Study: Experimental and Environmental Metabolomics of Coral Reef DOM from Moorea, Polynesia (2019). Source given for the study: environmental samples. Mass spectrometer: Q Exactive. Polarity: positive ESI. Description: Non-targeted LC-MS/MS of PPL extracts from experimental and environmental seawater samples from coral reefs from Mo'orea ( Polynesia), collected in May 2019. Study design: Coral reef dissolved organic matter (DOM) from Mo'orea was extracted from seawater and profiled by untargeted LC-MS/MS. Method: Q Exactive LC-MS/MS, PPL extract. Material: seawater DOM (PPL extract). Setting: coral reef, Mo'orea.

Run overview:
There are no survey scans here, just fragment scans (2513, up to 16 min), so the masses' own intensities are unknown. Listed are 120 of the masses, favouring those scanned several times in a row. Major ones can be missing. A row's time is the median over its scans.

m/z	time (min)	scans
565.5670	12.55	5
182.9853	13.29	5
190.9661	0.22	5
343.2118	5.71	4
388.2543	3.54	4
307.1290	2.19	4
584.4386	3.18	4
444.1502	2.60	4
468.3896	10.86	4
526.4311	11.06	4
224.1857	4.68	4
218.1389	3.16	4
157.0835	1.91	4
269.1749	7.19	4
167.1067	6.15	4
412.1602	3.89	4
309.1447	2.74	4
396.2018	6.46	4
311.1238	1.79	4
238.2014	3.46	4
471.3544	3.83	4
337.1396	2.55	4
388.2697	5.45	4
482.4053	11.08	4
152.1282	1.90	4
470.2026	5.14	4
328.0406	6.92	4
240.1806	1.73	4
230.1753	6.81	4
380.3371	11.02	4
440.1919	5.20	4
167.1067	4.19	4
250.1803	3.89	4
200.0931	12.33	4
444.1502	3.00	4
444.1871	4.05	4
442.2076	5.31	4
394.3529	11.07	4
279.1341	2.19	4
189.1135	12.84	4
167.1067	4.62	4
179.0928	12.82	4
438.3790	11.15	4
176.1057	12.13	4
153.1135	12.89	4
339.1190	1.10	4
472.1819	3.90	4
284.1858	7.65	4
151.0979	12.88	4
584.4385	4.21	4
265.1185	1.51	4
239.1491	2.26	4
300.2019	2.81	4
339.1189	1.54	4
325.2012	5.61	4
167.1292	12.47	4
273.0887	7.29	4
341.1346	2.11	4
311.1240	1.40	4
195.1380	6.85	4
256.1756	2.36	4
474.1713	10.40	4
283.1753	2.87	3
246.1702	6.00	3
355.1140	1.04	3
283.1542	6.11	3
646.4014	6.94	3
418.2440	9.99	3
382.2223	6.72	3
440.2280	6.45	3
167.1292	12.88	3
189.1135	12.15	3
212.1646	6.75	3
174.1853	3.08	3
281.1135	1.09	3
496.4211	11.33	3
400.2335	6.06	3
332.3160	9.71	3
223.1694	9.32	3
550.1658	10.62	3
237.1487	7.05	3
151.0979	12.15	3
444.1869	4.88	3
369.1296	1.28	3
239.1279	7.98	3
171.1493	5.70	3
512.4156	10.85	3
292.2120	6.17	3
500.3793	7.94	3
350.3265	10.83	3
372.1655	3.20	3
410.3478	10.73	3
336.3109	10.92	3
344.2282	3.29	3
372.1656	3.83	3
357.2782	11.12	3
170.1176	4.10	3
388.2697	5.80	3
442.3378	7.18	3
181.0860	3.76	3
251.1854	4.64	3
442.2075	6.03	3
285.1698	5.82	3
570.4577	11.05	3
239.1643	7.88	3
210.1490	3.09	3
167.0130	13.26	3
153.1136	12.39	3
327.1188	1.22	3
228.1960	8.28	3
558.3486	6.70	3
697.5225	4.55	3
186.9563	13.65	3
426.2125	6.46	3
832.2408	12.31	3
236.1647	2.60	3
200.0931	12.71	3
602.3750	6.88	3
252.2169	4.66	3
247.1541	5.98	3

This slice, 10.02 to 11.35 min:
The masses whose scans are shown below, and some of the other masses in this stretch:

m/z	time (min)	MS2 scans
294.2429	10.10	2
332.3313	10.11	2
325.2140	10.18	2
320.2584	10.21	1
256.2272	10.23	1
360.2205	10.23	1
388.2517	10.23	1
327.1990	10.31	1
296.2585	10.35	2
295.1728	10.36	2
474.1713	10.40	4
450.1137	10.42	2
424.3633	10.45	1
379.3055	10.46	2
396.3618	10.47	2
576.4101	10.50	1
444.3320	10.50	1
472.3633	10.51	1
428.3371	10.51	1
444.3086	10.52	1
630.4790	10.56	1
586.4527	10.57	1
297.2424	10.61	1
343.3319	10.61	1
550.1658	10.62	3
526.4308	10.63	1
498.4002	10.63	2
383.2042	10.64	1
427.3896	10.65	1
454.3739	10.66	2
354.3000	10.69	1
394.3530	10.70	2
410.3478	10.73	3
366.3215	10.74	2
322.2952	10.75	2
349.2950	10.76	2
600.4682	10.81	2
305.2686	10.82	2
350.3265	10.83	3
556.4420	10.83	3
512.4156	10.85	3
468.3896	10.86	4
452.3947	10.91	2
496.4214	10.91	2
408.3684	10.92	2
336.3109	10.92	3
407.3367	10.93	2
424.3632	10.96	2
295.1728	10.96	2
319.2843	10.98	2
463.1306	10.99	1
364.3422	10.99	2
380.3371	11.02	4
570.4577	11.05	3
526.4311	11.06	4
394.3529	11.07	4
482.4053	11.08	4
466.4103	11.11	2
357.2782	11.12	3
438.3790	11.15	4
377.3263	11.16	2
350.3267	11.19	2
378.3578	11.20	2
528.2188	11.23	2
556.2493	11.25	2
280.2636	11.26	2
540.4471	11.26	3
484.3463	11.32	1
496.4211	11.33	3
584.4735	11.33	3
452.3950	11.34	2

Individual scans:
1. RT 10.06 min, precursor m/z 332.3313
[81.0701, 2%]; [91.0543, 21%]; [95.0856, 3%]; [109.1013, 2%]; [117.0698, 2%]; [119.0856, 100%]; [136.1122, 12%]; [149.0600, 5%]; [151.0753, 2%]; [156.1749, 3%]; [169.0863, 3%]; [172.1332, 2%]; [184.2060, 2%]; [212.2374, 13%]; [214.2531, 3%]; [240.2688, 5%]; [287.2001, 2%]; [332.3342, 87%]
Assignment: Formula candidates: C23H42N+, score 0.72. If C23H42N+: peaks explained: 240.2688 C16H34N+, 212.2374 C14H30N+, 136.1122 C9H14N+, 119.0856 C9H11+, 91.0543 C7H7+.

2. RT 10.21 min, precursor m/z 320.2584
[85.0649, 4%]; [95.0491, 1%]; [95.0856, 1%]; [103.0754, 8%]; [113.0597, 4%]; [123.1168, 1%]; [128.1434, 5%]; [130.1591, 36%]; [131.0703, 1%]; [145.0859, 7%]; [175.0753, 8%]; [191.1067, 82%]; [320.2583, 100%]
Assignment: Tentative composition C20H34NO2+. Estimated probability 0.71.
Peaks:
  320.2583 = C20H34NO2+ (precursor)
  191.1067 = C12H15O2+ loss of C8H19N
  175.0753 = C11H11O2+
  130.1591 = C8H20N+ loss of C12H14O2
  128.1434 = C8H18N+ loss of C12H16O2
  113.0597 = C6H9O2+
  103.0754 = C5H11O2+
  85.0649 = C5H9O+

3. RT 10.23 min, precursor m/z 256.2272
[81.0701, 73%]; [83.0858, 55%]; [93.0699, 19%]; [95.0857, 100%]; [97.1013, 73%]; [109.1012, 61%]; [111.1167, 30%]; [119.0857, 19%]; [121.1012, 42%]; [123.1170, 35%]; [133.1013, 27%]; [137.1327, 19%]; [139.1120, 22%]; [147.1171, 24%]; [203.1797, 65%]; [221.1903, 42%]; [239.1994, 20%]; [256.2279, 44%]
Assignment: Composition C15H30NO2+; not identified further. Estimated probability 0.99.
Peaks:
  256.2279 = C15H30NO2+ (precursor)
  221.1903 = C15H25O+ loss of H2O + NH3
  203.1797 = C15H23+ loss of 2 H2O + NH3
  139.1120 = C9H15O+ loss of C6H15NO
  137.1327 = C10H17+ loss of C5H13NO2
  133.1013 = C10H13+
  123.1170 = C9H15+ loss of C6H15NO2
  121.1012 = C9H13+
  119.0857 = C9H11+
  111.1167 = C8H15+ loss of C7H15NO2
  109.1012 = C8H13+ loss of C7H17NO2
  97.1013 = C7H13+ loss of C8H17NO2
  95.0857 = C7H11+ loss of C8H19NO2
  93.0699 = C7H9+
  83.0858 = C6H11+ loss of C9H19NO2
  81.0701 = C6H9+ loss of C9H21NO2

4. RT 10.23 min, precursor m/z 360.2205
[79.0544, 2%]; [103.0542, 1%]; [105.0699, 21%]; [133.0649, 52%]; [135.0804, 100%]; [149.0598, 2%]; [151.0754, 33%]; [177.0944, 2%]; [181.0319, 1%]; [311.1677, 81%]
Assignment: C18H34NO4S+; most likely C18H30O4S as [M+NH4]+. No structure assigned. Estimated probability 0.84.
Peaks:
  311.1677 = C17H27O3S+
  151.0754 = C9H11O2+
  135.0804 = C9H11O+
  133.0649 = C9H9O+
  105.0699 = C8H9+

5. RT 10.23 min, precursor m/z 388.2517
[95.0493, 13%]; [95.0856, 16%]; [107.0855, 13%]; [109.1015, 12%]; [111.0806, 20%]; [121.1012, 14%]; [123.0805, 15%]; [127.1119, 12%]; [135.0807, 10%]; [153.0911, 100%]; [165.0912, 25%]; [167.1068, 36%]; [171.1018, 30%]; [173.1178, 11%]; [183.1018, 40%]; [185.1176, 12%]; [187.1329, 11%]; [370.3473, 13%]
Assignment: Level 4: C20H37NO4S | [M+H]+.
Peaks:
  187.1329 = C10H19O3+
  185.1176 = C10H17O3+
  183.1018 = C10H15O3+
  173.1178 = C9H17O3+
  171.1018 = C9H15O3+
  167.1068 = C10H15O2+
  165.0912 = C10H13O2+
  153.0911 = C9H13O2+
  135.0807 = C9H11O+
  127.1119 = C8H15O+
  123.0805 = C8H11O+
  121.1012 = C9H13+
  111.0806 = C7H11O+
  109.1015 = C8H13+
  107.0855 = C8H11+
  95.0856 = C7H11+
  95.0493 = C6H7O+

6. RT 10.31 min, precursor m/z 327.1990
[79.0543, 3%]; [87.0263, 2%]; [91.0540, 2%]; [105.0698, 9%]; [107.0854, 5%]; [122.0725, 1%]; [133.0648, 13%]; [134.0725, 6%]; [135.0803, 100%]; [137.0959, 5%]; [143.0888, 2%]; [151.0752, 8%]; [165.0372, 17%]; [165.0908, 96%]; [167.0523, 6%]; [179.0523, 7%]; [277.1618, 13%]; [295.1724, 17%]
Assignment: Composition C18H31O3S+; not identified further. Estimated probability 0.92.
Peaks:
  295.1724 = C17H27O2S+ loss of CH4O
  277.1618 = C17H25OS+
  179.0523 = C10H11OS+
  167.0523 = C9H11OS+ loss of C9H20O2
  165.0908 = C10H13O2+ loss of C8H18OS
  165.0372 = C9H9OS+
  151.0752 = C9H11O2+ loss of C9H20OS
  137.0959 = C9H13O+ loss of C9H18O2S
  135.0803 = C9H11O+ loss of C9H20O2S
  133.0648 = C9H9O+
  107.0854 = C8H11+
  105.0698 = C8H9+

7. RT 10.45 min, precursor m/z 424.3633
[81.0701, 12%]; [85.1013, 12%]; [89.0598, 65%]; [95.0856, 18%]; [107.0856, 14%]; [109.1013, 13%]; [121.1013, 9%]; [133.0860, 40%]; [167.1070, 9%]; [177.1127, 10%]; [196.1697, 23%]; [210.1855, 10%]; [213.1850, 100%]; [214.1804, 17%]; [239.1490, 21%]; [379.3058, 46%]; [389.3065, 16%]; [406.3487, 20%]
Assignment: Composition C22H50NO6+; not identified further. Estimated probability 0.99. Class: Organooxygen compounds.
Peaks:
  379.3058 = C20H43O6+ loss of C2H7N
  239.1490 = C10H23O6+ loss of C12H27N
  214.1804 = C12H24NO2+
  213.1850 = C13H25O2+
  210.1855 = C13H24NO+
  196.1697 = C12H22NO+
  167.1070 = C10H15O2+
  121.1013 = C9H13+
  109.1013 = C8H13+
  107.0856 = C8H11+
  95.0856 = C7H11+
  85.1013 = C6H13+
  81.0701 = C6H9+

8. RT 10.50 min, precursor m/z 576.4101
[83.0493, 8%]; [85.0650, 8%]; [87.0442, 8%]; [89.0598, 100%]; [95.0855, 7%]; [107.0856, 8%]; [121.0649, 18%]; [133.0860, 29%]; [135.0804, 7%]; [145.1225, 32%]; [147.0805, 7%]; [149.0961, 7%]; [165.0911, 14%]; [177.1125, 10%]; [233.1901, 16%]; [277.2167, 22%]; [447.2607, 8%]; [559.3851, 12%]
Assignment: [M+NH4]+ of C30H54O9; a weak lead is CCCCCCCCc1ccc(OCCOCCOCCOCCOCCOCCOCCOCCO)cc1 or something close to it. Estimated probability 0.51.
Peaks:
  559.3851 = C30H55O9+ loss of NH3
  277.2167 = C18H29O2+
  233.1901 = C16H25O+
  177.1125 = C8H17O4+
  165.0911 = C10H13O2+
  149.0961 = C10H13O+
  147.0805 = C10H11O+
  145.1225 = C8H17O2+
  135.0804 = C9H11O+
  133.0860 = C6H13O3+
  121.0649 = C8H9O+
  107.0856 = C8H11+
  95.0855 = C7H11+
  89.0598 = C4H9O2+
  87.0442 = C4H7O2+
  85.0650 = C5H9O+
  83.0493 = C5H7O+
Ranked candidates for C30H54O9 [M+NH4]+:
  0.09 CCCCCCCCc1ccc(OCCOCCOCCOCCOCCOCCOCCOCCO)cc1
  0.09 Anapoe-X-114, CC(C)(C)CC(C)(C)c1ccc(OCCOCCOCCOCCOCCOCCOCCOCCO)cc1
  0.82 other

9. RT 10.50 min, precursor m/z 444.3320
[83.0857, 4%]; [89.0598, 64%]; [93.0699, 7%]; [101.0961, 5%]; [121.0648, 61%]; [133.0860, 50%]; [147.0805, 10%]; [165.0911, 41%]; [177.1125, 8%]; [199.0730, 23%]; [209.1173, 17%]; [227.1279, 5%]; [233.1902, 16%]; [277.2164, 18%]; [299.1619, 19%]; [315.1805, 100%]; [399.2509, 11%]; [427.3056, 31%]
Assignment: [M+NH4]+ of C24H42O6, probably CC(C)(C)CC(C)(C)c1ccc(OCCOCCOCCOCCOCCO)cc1. Estimated probability 0.75. Class: Benzene and substituted derivatives.
Peaks:
  427.3056 = C24H43O6+ loss of NH3
  315.1805 = C16H27O6+ (piece *c1ccc(OCCOCCOCCOCCOCCO)cc1)
  233.1902 = C16H25O+ (piece *CCOc1ccc(C(C)(C)CC(C)(C)C)cc1)
  227.1279 = C12H19O4+
  209.1173 = C12H17O3+
  165.0911 = C10H13O2+
  147.0805 = C10H11O+
  121.0648 = C8H9O+
  101.0961 = C6H13O+
  93.0699 = C7H9+
  83.0857 = C6H11+
Ranked candidates for C24H42O6 [M+NH4]+:
  0.75 CC(C)(C)CC(C)(C)c1ccc(OCCOCCOCCOCCOCCO)cc1
  0.25 other

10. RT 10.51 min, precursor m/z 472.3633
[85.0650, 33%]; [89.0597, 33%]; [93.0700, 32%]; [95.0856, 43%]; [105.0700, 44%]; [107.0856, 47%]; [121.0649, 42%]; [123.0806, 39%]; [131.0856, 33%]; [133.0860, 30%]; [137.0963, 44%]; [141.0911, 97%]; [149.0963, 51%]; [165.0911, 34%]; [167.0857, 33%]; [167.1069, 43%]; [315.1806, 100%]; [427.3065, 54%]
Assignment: Tentative composition C26H50NO6+. This scan alone may not settle the call. Estimated probability 0.87.
Peaks:
  427.3065 = C24H43O6+ loss of C2H7N
  315.1806 = C16H27O6+ loss of C10H23N
  167.1069 = C10H15O2+
  167.0857 = C13H11+
  165.0911 = C10H13O2+
  149.0963 = C10H13O+
  141.0911 = C8H13O2+
  137.0963 = C9H13O+
  131.0856 = C10H11+
  123.0806 = C8H11O+
  121.0649 = C8H9O+
  107.0856 = C8H11+
  105.0700 = C8H9+
  95.0856 = C7H11+
  93.0700 = C7H9+
  85.0650 = C5H9O+

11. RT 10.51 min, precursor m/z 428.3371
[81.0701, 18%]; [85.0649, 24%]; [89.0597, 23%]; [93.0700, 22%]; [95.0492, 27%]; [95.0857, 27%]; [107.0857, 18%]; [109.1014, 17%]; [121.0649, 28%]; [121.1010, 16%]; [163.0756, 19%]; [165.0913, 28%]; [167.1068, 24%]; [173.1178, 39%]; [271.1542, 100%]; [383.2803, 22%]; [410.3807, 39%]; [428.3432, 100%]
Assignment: Mass differences fit C2H7N to 383.2803. Low-mass fragments fit 173.1178 C9H17O3+, 167.1068 C10H15O2+, 165.0913 C10H13O2+, 121.1010 C9H13+, 121.0649 C8H9O+, 109.1014 C8H13+, 107.0857 C8H11+, 95.0857 C7H11+, 95.0492 C6H7O+, 93.0700 C7H9+, 89.0597 C4H9O2+, 85.0649 C5H9O+, 81.0701 C6H9+. Commonly read as 89.0597 (polyethylene glycol unit), though other structures fit.

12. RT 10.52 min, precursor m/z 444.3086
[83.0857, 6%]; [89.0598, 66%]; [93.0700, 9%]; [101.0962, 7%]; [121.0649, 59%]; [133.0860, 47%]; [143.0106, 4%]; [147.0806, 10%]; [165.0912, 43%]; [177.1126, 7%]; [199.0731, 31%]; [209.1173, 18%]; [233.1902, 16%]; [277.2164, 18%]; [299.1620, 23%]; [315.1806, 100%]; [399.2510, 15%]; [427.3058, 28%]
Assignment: Tentative composition C20H47NO7P+. This scan alone may not settle the call. Estimated probability 0.83.
Peaks:
  399.2510 = C18H40O7P+ loss of C2H7N
  299.1620 = C12H28O6P+ loss of C8H19NO
  277.2164 = C18H29O2+
  233.1902 = C16H25O+
  209.1173 = C12H17O3+
  199.0731 = C6H16O5P+
  177.1126 = C8H17O4+
  165.0912 = C10H13O2+
  147.0806 = C10H11O+
  133.0860 = C6H13O3+
  121.0649 = C8H9O+
  101.0962 = C6H13O+
  93.0700 = C7H9+
  89.0598 = C4H9O2+
  83.0857 = C6H11+

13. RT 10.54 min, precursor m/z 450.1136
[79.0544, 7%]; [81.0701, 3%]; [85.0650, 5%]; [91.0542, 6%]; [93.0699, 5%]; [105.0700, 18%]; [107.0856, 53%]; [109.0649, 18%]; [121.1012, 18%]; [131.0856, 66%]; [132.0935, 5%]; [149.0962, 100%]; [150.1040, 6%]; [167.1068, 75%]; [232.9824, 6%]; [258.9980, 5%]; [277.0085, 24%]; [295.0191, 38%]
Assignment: Low-mass fragments fit 167.1068 C10H15O2+, 149.0962 C10H13O+, 131.0856 C10H11+, 121.1012 C9H13+, 109.0649 C7H9O+, 107.0856 C8H11+, 105.0700 C8H9+, 93.0699 C7H9+, 91.0542 C7H7+, 85.0650 C5H9O+, 79.0544 C6H7+. Formula candidates: C28H17FNO4+, score 0.15; C22H25ClNO5S+, score 0.10.

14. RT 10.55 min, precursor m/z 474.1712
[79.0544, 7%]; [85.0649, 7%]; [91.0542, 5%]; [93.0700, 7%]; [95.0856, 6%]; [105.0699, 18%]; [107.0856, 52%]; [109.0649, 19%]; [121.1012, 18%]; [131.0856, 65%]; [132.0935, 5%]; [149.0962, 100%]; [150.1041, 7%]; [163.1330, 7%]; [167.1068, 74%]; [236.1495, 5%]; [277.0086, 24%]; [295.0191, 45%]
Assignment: Low-mass fragments fit 167.1068 C10H15O2+, 163.1330 C8H19O3+, 149.0962 C10H13O+, 131.0856 C10H11+, 121.1012 C9H13+, 109.0649 C7H9O+, 107.0856 C8H11+, 105.0699 C8H9+, 95.0856 C7H11+, 93.0700 C7H9+, 91.0542 C7H7+, 85.0649 C5H9O+, 79.0544 C6H7+.

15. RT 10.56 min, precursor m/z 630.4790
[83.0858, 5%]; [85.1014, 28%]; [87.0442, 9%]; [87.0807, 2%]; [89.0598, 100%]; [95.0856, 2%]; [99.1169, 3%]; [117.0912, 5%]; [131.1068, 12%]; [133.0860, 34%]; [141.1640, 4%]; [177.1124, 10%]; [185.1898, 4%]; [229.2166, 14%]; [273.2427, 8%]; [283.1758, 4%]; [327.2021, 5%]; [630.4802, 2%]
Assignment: [M+NH4]+ of C31H64O11; a weak lead is CCCCCCCCCCCOCCOCCOCCOCCOCCOCCOCCOCCOCCOCCO or something close to it. Estimated probability 0.52. Class: Organooxygen compounds.
Peaks:
  630.4802 = C31H68NO11+ (precursor)
  327.2021 = C14H31O8+
  273.2427 = C16H33O3+
  229.2166 = C14H29O2+
  177.1124 = C8H17O4+
  133.0860 = C6H13O3+
  131.1068 = C7H15O2+
  117.0912 = C6H13O2+
  89.0598 = C4H9O2+
  87.0442 = C4H7O2+
  85.1014 = C6H13+
  83.0858 = C6H11+

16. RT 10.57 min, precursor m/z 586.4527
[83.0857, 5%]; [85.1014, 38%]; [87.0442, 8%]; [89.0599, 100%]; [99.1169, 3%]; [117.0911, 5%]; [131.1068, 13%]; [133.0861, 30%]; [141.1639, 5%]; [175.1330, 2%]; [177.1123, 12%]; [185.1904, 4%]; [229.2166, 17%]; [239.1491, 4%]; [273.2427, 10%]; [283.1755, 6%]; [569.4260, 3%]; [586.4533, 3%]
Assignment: [M+NH4]+ of C29H60O10; a weak lead is CCCCCCCCCCCOCCOCCOCCOCCOCCOCCOCCOCCOCCO or something close to it. Estimated probability 0.51. Class: Organooxygen compounds.
Peaks:
  586.4533 = C29H64NO10+ (precursor)
  283.1755 = C12H27O7+
  273.2427 = C16H33O3+
  239.1491 = C10H23O6+
  229.2166 = C14H29O2+
  185.1904 = C12H25O+
  177.1123 = C8H17O4+
  141.1639 = C10H21+
  133.0861 = C6H13O3+
  131.1068 = C7H15O2+
  117.0911 = C6H13O2+
  89.0599 = C4H9O2+
  87.0442 = C4H7O2+
  85.1014 = C6H13+
  83.0857 = C6H11+

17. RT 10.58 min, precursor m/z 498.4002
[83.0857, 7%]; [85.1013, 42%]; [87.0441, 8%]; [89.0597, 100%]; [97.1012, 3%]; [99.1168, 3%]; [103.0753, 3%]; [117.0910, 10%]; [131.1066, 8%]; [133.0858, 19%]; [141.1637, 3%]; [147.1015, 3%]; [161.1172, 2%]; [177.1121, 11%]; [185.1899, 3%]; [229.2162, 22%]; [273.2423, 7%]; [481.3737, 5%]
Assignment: [M+NH4]+ of C25H52O8; a weak lead is CCCCCCCCCCCOCCOCCOCCOCCOCCOCCOCCO or something close to it. Estimated probability 0.51. Class: Organooxygen compounds.
Peaks:
  481.3737 = C25H53O8+ loss of NH3
  273.2423 = C16H33O3+
  229.2162 = C14H29O2+
  177.1121 = C8H17O4+
  133.0858 = C6H13O3+
  131.1066 = C7H15O2+
  117.0910 = C6H13O2+
  89.0597 = C4H9O2+
  87.0441 = C4H7O2+
  85.1013 = C6H13+
  83.0857 = C6H11+

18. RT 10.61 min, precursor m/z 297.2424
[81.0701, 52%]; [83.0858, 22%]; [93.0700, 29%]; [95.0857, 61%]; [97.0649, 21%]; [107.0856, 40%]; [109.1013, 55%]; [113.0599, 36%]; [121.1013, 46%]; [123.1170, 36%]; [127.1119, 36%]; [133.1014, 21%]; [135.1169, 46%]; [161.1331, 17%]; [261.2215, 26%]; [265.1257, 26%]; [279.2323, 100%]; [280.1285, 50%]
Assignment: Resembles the [M+H-H2O]+ spectrum of FA 18:2 (m/z 263.2369); the precursor differs by +H2O2. (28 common, 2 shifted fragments) Ion formula C18H33O3+. Treat the relationship as a lead only.
Peaks:
  279.2323 = C18H31O2+ loss of H2O
  161.1331 = C12H17+
  135.1169 = C10H15+ loss of C8H18O3
  133.1014 = C10H13+
  127.1119 = C8H15O+ loss of C10H18O2
  123.1170 = C9H15+ loss of C9H18O3
  121.1013 = C9H13+ loss of C9H20O3
  113.0599 = C6H9O2+ loss of C12H24O
  109.1013 = C8H13+ loss of C10H20O3
  107.0856 = C8H11+ loss of C10H22O3
  97.0649 = C6H9O+
  95.0857 = C7H11+
  93.0700 = C7H9+
  83.0858 = C6H11+
  81.0701 = C6H9+

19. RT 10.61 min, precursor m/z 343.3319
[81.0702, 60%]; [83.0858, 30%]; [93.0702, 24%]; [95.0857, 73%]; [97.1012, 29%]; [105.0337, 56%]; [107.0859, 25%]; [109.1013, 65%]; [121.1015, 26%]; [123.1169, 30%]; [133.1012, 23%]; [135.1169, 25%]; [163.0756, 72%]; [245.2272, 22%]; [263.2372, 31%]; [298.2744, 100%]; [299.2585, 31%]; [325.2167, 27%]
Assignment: Mass differences fit C2H7N to 298.2744. Formula candidates: C20H43N2O2+, score 0.59. The first would be C20H42N2O2 as [M+H]+. If C20H43N2O2+: assigned ions: 298.2744 C18H36NO2+, 135.1169 C10H15+, 133.1012 C10H13+, 123.1169 C9H15+, 121.1015 C9H13+, 109.1013 C8H13+, 107.0859 C8H11+, 97.1012 C7H13+, 95.0857 C7H11+, 93.0702 C7H9+, 83.0858 C6H11+, 81.0702 C6H9+.

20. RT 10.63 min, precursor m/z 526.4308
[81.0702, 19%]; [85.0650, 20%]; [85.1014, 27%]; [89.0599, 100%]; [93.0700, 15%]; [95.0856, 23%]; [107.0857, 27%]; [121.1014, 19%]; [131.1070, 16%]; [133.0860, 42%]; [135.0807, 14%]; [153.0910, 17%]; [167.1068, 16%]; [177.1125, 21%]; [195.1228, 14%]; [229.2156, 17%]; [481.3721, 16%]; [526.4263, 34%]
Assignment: C27H60NO8+; most likely C27H56O8 as [M+NH4]+. No structure assigned. Estimated probability 0.87. Class: Organooxygen compounds. This scan alone may not settle the call.
Peaks:
  526.4263 = C27H60NO8+ (precursor)
  229.2156 = C14H29O2+
  195.1228 = C8H19O5+
  167.1068 = C10H15O2+
  153.0910 = C9H13O2+
  135.0807 = C9H11O+
  131.1070 = C7H15O2+
  121.1014 = C9H13+
  107.0857 = C8H11+
  95.0856 = C7H11+
  93.0700 = C7H9+
  85.1014 = C6H13+
  85.0650 = C5H9O+
  81.0702 = C6H9+
Ranked candidates for C27H56O8 [M+NH4]+:
  0.10 CCCCCCCCCCOCCOCCOCCOCCOCCOCCOCCOC(C)C
  0.90 other

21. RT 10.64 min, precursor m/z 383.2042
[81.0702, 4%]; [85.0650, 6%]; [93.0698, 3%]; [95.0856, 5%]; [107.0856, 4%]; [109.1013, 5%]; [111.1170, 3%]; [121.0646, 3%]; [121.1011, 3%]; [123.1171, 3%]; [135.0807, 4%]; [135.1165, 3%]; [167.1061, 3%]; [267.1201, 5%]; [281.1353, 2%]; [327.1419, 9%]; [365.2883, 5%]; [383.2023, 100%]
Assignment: [M+Na]+ of C18H32O7; a weak lead is Tributyl citrate, CCCCOC(=O)CC(O)(CC(=O)OCCCC)C(=O)OCCCC or something close to it. This scan alone may not settle the call. Estimated probability 0.52.
Peaks:
  383.2023 = C18H32NaO7+ (precursor)
  327.1419 = C14H24NaO7+ loss of C4H8
  281.1353 = C13H22NaO5+ loss of C5H10O2
  267.1201 = C12H20NaO5+ loss of C6H12O2
  167.1061 = C10H15O2+
  135.1165 = C10H15+
  135.0807 = C9H11O+
  123.1171 = C9H15+
  121.1011 = C9H13+
  121.0646 = C8H9O+
  111.1170 = C8H15+
  109.1013 = C8H13+
  107.0856 = C8H11+
  95.0856 = C7H11+
  93.0698 = C7H9+
  85.0650 = C5H9O+
  81.0702 = C6H9+
Ranked candidates for C18H32O7 [M+Na]+:
  0.10 Tributyl citrate, CCCCOC(=O)CC(O)(CC(=O)OCCCC)C(=O)OCCCC
  0.90 other

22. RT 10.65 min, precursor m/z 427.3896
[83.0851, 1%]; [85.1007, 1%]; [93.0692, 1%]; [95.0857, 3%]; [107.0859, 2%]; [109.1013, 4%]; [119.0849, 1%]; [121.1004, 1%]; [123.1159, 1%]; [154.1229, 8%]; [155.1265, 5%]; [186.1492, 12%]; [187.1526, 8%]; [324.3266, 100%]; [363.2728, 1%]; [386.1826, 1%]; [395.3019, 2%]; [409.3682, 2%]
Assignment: [M+H]+ of C25H50N2O3; a weak lead is carboxymethyl-dimethyl-[3-(octadecanoylamino)propyl]azanium, CCCCCCCCCCCCCCCCCC(=O)NCCC[N+](C)(C)CC(=O)[O-] or something close to it. Estimated probability 0.57. Class: Carboxylic acids and derivatives.
Peaks:
  324.3266 = C21H42NO+ loss of C4H9NO2
  186.1492 = C10H20NO2+
  154.1229 = C9H16NO+
  109.1013 = C8H13+

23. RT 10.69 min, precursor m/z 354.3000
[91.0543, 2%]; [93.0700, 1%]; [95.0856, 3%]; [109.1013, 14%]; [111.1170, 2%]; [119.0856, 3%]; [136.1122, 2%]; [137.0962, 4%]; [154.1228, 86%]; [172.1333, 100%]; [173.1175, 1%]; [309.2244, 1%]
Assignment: [M+H]+ of C21H39NO3; a weak lead is 2-[1-[(dodecanoylamino)methyl]cyclohexyl]acetic acid, CCCCCCCCCCCC(=O)NCC1(CC(=O)O)CCCCC1 or something close to it. Estimated probability 0.50.
Peaks:
  172.1333 = C9H18NO2+ loss of C12H22O
  154.1228 = C9H16NO+
  137.0962 = C9H13O+
  109.1013 = C8H13+

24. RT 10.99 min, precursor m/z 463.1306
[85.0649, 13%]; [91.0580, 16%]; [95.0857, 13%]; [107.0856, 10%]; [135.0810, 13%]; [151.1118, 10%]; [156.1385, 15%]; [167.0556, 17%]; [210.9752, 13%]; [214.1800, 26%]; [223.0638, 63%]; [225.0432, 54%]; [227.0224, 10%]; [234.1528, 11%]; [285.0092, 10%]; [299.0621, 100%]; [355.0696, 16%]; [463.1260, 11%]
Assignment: Likely siloxane background ion. Estimated probability 0.97.

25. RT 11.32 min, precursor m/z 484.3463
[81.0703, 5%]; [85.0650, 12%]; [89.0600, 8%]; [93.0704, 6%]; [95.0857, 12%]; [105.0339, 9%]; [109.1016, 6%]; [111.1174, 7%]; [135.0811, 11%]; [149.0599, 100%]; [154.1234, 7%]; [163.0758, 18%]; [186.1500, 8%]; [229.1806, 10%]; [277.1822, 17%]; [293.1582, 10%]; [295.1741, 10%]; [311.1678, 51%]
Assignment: Tentative composition C27H50NO4S+. Estimated probability 0.66. Class: Steroids and steroid derivatives.
Peaks:
  311.1678 = C17H27O3S+ loss of C10H23NO
  229.1806 = C13H25O3+
  186.1500 = C10H20NO2+
  163.0758 = C10H11O2+
  154.1234 = C9H16NO+
  149.0599 = C9H9O2+
  135.0811 = C9H11O+
  111.1174 = C8H15+
  109.1016 = C8H13+
  105.0339 = C7H5O+
  95.0857 = C7H11+
  93.0704 = C7H9+
  85.0650 = C5H9O+
  81.0703 = C6H9+

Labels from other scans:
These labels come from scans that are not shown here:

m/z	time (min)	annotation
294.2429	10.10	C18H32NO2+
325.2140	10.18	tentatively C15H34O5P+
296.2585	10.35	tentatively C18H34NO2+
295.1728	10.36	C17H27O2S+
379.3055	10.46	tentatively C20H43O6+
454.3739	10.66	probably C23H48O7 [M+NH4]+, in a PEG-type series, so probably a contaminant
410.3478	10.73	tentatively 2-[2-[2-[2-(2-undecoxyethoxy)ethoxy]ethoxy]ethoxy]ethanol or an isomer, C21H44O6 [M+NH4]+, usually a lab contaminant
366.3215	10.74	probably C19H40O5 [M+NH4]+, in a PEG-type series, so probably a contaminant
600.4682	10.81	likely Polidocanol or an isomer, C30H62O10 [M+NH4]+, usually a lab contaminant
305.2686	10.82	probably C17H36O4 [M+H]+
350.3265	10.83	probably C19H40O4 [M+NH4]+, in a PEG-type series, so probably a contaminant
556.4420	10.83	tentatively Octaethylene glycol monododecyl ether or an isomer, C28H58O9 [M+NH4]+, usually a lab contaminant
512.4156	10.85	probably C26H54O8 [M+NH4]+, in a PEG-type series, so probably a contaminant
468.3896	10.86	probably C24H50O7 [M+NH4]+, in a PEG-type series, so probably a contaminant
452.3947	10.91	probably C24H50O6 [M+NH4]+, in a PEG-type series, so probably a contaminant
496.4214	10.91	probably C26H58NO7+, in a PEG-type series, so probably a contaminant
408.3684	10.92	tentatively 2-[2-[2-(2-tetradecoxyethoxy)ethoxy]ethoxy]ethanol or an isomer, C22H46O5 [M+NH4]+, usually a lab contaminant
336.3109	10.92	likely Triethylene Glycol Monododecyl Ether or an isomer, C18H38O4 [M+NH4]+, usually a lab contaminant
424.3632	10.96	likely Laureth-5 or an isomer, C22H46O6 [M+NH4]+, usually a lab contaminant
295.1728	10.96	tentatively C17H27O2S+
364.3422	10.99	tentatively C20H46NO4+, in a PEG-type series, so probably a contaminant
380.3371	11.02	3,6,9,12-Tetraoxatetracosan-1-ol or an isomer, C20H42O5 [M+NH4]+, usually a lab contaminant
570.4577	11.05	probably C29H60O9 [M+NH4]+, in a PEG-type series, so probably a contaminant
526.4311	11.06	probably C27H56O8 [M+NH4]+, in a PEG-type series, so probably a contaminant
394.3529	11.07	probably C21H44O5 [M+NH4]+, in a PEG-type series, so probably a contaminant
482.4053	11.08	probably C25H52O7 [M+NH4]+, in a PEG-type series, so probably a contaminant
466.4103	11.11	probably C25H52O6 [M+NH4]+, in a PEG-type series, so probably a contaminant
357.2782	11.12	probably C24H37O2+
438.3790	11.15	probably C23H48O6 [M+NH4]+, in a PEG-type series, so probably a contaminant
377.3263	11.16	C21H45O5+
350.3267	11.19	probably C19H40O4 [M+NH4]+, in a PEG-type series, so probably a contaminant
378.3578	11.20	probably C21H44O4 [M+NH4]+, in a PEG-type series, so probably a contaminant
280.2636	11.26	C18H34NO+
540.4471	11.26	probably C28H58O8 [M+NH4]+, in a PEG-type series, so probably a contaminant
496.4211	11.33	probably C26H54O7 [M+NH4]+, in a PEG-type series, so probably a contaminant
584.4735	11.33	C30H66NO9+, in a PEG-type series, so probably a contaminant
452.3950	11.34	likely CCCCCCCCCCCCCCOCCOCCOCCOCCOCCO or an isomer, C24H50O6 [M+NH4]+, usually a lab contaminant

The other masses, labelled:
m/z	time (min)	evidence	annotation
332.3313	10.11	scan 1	no label
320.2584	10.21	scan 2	tentatively C20H34NO2+
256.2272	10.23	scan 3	C15H30NO2+
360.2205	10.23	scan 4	probably C18H30O4S [M+NH4]+
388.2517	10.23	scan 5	probably C20H37NO4S [M+H]+
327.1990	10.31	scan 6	C18H31O3S+
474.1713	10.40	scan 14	no label
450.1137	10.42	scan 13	no label
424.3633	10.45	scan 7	C22H50NO6+, in a PEG-type series, so probably a contaminant
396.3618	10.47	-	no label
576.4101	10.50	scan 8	tentatively CCCCCCCCc1ccc(OCCOCCOCCOCCOCCOCCOCCOCCO)cc1 or an isomer, C30H54O9 [M+NH4]+, usually a lab contaminant
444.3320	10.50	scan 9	likely CC(C)(C)CC(C)(C)c1ccc(OCCOCCOCCOCCOCCO)cc1, C24H42O6 [M+NH4]+, usually a lab contaminant
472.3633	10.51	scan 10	tentatively C26H50NO6+
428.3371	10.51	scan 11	no label
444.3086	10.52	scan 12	tentatively C20H47NO7P+
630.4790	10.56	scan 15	tentatively CCCCCCCCCCCOCCOCCOCCOCCOCCOCCOCCOCCOCCOCCO or an isomer, C31H64O11 [M+NH4]+, usually a lab contaminant
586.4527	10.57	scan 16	tentatively CCCCCCCCCCCOCCOCCOCCOCCOCCOCCOCCOCCOCCO or an isomer, C29H60O10 [M+NH4]+, usually a lab contaminant
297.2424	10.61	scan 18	C18H33O3+
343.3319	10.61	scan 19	no label
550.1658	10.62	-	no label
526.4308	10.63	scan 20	probably C27H56O8 [M+NH4]+, in a PEG-type series, so probably a contaminant
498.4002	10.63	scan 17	tentatively CCCCCCCCCCCOCCOCCOCCOCCOCCOCCOCCO or an isomer, C25H52O8 [M+NH4]+, usually a lab contaminant
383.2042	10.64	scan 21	tentatively Tributyl citrate or an isomer, C18H32O7 [M+Na]+, usually a lab contaminant
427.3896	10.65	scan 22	tentatively carboxymethyl-dimethyl-[3-(octadecanoylamino)propyl]azanium or an isomer, C25H50N2O3 [M+H]+, usually a lab contaminant
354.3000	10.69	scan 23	tentatively 2-[1-[(dodecanoylamino)methyl]cyclohexyl]acetic acid or an isomer, C21H39NO3 [M+H]+
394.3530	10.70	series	likely a PEG-type polymer or detergent, in a series 44.026 Da apart in neutral mass
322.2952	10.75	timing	probably [M+NH4]+ of the molecule that gives 305.2686 (C17H36O4)
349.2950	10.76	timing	probably [M+H]+ of the molecule that gives 366.3215 (C19H40O5), in a PEG-type series, so probably a contaminant
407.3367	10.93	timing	probably [M+H]+ of the molecule that gives 424.3632 (likely Laureth-5 or an isomer), usually a lab contaminant
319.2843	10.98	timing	probably [M+H]+ of the molecule that gives 336.3109 (likely Triethylene Glycol Monododecyl Ether or an isomer), usually a lab contaminant
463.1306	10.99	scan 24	probably a siloxane background ion
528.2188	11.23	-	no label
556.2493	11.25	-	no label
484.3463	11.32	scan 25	tentatively C27H50NO4S+

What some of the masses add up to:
- At 10.74 min, 2 masses probably come from one molecule, C19H40O5, in a PEG-type series, so probably a contaminant: 366.3215 [M+NH4]+ and 349.2950 [M+H]+.
- At 10.82 min, 2 masses probably come from one molecule, C17H36O4: 305.2686 [M+H]+ and 322.2952 [M+NH4]+.
- At 10.92 min, 2 masses probably come from one molecule, likely Triethylene Glycol Monododecyl Ether or an isomer (C18H38O4), usually a lab contaminant: 336.3109 [M+NH4]+ and 319.2843 [M+H]+.
- At 10.96 min, 2 masses probably come from one molecule, likely Laureth-5 or an isomer (C22H46O6), usually a lab contaminant: 424.3632 [M+NH4]+ and 407.3367 [M+H]+.